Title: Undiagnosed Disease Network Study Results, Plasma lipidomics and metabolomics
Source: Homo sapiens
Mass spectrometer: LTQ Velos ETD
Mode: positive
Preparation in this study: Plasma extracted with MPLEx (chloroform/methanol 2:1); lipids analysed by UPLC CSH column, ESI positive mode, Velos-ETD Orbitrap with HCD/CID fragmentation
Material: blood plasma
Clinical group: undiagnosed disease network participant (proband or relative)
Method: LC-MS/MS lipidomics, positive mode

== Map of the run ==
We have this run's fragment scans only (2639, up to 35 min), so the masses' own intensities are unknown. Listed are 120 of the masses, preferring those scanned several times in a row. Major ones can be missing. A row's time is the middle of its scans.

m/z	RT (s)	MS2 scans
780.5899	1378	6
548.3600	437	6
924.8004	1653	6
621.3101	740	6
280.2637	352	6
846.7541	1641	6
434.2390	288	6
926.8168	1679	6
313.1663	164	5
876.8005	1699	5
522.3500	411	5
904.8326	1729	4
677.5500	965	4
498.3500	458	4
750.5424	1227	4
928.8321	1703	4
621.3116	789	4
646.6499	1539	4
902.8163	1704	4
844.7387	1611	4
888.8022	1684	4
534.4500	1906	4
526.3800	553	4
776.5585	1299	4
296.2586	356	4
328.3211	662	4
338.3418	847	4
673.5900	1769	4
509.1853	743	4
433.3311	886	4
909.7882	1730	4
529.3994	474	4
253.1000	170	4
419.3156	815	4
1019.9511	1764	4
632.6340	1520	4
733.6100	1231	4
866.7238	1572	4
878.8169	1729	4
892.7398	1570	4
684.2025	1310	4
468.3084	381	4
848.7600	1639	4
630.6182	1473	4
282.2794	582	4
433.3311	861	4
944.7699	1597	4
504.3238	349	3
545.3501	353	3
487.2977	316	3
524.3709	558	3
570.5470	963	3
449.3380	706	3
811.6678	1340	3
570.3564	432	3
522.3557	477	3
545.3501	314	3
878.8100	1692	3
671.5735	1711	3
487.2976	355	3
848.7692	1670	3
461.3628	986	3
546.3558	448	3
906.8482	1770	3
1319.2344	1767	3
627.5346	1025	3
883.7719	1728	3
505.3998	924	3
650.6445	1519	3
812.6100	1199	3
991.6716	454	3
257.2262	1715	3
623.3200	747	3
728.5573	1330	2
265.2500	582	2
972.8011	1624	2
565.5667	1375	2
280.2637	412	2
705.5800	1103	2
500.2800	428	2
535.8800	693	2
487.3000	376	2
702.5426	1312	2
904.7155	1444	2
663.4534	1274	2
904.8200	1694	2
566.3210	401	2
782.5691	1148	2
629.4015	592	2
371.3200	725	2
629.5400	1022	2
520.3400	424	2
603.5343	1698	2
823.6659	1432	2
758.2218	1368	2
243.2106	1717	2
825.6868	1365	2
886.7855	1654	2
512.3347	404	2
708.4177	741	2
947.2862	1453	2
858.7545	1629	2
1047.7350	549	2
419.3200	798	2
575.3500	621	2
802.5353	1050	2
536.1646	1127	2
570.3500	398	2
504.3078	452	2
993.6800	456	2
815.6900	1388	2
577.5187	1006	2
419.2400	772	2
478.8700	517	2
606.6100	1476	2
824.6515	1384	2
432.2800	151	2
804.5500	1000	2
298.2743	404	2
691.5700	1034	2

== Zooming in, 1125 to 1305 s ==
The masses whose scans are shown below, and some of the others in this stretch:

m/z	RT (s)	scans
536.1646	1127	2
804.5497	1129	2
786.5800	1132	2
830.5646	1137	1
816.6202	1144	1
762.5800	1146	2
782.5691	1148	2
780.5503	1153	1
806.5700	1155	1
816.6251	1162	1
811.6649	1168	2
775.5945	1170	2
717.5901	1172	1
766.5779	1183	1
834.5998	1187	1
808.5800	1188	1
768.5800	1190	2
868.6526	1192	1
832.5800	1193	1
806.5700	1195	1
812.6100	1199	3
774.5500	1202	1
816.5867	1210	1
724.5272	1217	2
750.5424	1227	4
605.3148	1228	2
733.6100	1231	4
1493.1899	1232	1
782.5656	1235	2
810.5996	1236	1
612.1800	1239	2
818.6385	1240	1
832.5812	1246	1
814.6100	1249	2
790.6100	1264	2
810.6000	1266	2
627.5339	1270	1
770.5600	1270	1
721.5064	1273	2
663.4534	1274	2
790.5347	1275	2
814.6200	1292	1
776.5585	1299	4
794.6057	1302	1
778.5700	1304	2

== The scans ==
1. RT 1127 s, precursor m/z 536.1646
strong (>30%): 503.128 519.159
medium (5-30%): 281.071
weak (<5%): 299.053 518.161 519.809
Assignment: Likely siloxane background ion. A better scan would help confirm this. Estimated probability 0.93.

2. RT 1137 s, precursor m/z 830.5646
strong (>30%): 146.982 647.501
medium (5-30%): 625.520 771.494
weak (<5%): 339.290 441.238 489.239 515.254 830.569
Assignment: C46H82NNaO8P+; most likely C46H82NO8P as [M+Na]+. No structure assigned. Estimated probability 0.78. Class: Glycerophospholipids.
Peak formulas, by exact mass:
  830.569 C46H82NNaO8P+ (precursor)
  771.494 C43H73NaO8P+
  146.982 C2H5NaO4P+

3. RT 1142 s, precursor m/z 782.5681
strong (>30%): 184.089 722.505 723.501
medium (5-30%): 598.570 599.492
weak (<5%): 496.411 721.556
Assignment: Tentatively the lipid PC 36:4 (C44H80NO8P, [M+H]+). A better scan would help confirm this. Estimated probability 0.65.

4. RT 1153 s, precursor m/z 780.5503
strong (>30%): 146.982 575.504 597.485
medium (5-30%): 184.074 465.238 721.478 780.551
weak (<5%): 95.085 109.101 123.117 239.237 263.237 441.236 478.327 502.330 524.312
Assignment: C42H80NNaO8P+; most likely C42H80NO8P as [M+Na]+. No structure assigned. Estimated probability 0.83. Class: Glycerophospholipids.
Peak formulas, by exact mass:
  780.551 C42H80NNaO8P+ (precursor)
  721.478 C39H71NaO8P+
  465.238 C23H39NaO6P+
  146.982 C2H5NaO4P+

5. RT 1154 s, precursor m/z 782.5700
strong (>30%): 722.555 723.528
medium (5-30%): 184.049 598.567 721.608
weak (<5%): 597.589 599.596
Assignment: Ion formula probably C44H81NO8P+.

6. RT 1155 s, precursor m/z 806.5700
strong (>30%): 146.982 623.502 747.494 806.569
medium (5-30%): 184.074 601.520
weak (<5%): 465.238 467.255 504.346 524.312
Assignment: Likely the lipid PC 36:3 (C44H82NO8P, [M+Na]+). Estimated probability 0.84.
Peak formulas, by exact mass:
  806.569 C44H82NNaO8P+ (precursor)
  747.494 C41H73NaO8P+
  601.520 C39H69O4+
  146.982 C2H5NaO4P+

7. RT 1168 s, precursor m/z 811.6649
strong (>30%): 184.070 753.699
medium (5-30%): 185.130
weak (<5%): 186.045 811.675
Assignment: Ion formula probably C47H92N2O6P+. A better scan would help confirm this. Much of the strong signal is not assigned to this ion.

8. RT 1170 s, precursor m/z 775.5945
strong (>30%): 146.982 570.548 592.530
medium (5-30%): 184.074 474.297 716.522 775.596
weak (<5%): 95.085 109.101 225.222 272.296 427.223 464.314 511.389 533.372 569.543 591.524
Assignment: Ion formula probably C42H84N2O8P+. A better scan would help confirm this. Estimated probability 0.78.
Peak formulas, by exact mass:
  775.596 C42H84N2O8P+ (precursor)
  716.522 C39H75NO8P+
  592.530 C37H70NO4+
  570.548 C35H72NO4+
  474.297 C24H45NO6P+
  184.074 C5H15NO4P+

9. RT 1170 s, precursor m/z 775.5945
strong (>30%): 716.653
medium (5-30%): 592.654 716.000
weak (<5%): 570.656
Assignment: Ion formula probably C42H84N2O8P+. A better scan would help confirm this. Much of the strong signal is not assigned to this ion.

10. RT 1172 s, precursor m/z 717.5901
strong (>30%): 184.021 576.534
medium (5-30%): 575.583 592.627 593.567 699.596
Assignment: Ion formula probably C40H82N2O6P+. A better scan would help confirm this. Much of the strong signal is not assigned to this ion.

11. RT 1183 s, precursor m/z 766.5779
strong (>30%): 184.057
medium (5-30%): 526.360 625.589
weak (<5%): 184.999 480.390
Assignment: Ion formula probably C44H81NO7P+. A better scan would help confirm this.

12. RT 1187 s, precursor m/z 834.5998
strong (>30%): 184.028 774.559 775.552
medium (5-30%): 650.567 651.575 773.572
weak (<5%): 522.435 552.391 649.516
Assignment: Ion formula probably C48H85NO8P+. Estimated probability 0.74.
Peak formulas, by exact mass:
  775.552 C45H78NO7P+•
  774.559 C46H79O7P+•
  184.028 C8H9O3P+•

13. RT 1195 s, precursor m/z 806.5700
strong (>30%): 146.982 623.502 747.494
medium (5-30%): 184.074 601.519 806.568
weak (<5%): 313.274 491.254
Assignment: Likely the lipid PC 36:3 (C44H82NO8P, [M+Na]+). Estimated probability 0.84.
Peak formulas, by exact mass:
  806.568 C44H82NNaO8P+ (precursor)
  747.494 C41H73NaO8P+
  146.982 C2H5NaO4P+

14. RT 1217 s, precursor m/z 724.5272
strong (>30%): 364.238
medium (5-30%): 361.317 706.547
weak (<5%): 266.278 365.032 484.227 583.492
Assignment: Ion formula probably C41H75NO7P+. A better scan would help confirm this. Estimated probability 0.82.

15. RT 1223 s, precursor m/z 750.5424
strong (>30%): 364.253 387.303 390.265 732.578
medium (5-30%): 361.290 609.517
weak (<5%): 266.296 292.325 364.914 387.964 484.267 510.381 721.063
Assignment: Likely the lipid PE O-38:6 (C43H76NO7P, [M+H]+). Estimated probability 0.78.
Peak formulas, by exact mass:
  390.265 C23H36NO4+
  387.303 C22H44O3P+
  361.290 C27H37+

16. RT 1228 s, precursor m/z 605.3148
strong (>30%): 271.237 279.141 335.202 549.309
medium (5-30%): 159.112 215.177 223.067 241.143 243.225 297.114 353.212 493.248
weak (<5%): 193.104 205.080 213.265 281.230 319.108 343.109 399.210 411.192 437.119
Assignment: The ion is C33H51O6P2+. A better scan would help confirm this.

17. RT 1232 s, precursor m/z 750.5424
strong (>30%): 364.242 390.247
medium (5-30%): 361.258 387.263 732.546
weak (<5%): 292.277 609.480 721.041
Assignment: The ion is C43H77NO7P+. A better scan would help confirm this. Estimated probability 0.92.

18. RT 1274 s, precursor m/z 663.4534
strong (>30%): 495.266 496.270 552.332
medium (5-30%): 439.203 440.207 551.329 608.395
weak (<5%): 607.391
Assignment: [M+H]+ of C42H63O4P, probably Tris(2,4-di-tert-butylphenyl)phosphate, CC(C)(C)c1ccc(OP(=O)(Oc2ccc(C(C)(C)C)cc2C(C)(C)C)Oc2ccc(C(C)(C)C)cc2C(C)(C)C)c(C(C)(C)C)c1.

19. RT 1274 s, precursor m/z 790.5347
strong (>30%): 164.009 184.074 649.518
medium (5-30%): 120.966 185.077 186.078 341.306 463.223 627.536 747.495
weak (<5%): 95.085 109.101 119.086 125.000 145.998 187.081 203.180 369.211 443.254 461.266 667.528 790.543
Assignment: Ion formula probably C43H78NNaO8P+. A better scan would help confirm this. Estimated probability 0.70.
Peak formulas, by exact mass:
  790.543 C43H78NNaO8P+ (precursor)
  747.495 C41H73NaO8P+
  627.536 C41H71O4+
  463.223 C23H37NaO6P+
  341.306 C21H41O3+
  164.009 C2H8NNaO4P+

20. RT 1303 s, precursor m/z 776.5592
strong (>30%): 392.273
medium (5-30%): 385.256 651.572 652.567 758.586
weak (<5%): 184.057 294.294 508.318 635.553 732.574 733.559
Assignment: The ion is C45H79NO7P+. A better scan would help confirm this.

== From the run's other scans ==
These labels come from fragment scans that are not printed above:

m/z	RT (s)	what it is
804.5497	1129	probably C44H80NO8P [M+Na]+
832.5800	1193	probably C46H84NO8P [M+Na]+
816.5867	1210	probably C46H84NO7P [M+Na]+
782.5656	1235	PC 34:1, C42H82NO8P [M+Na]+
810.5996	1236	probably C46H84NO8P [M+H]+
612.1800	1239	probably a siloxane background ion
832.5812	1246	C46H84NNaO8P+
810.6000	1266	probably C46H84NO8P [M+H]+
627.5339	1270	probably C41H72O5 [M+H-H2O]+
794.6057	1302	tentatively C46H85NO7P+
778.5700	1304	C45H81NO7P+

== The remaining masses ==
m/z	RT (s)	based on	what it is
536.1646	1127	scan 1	probably a siloxane background ion
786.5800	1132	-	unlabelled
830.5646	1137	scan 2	probably C46H82NO8P [M+Na]+
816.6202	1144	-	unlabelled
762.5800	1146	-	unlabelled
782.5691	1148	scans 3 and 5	tentatively PC 36:4, C44H80NO8P [M+H]+
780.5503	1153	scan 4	probably C42H80NO8P [M+Na]+
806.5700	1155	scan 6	likely PC 36:3, C44H82NO8P [M+Na]+
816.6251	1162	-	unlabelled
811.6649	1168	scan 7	tentatively C47H92N2O6P+ (the spectrum may be mixed)
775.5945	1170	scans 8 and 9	tentatively C42H84N2O8P+
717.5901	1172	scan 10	tentatively C40H82N2O6P+ (the spectrum may be mixed)
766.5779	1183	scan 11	tentatively C44H81NO7P+
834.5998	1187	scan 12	tentatively C48H85NO8P+
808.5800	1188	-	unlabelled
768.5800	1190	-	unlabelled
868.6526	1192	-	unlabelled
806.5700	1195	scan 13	likely PC 36:3, C44H82NO8P [M+Na]+
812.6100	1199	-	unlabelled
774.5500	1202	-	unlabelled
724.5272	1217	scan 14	tentatively C41H75NO7P+
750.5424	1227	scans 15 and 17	likely PE O-38:6, C43H76NO7P [M+H]+
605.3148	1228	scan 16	probably C33H51O6P2+
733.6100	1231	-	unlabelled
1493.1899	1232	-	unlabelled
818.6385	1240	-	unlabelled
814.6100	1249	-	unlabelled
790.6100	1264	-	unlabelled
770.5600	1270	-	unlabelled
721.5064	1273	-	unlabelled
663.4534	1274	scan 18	likely Tris(2,4-di-tert-butylphenyl)phosphate, C42H63O4P [M+H]+, usually a lab contaminant
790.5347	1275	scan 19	tentatively C43H78NNaO8P+
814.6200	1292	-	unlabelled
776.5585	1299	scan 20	probably C45H79NO7P+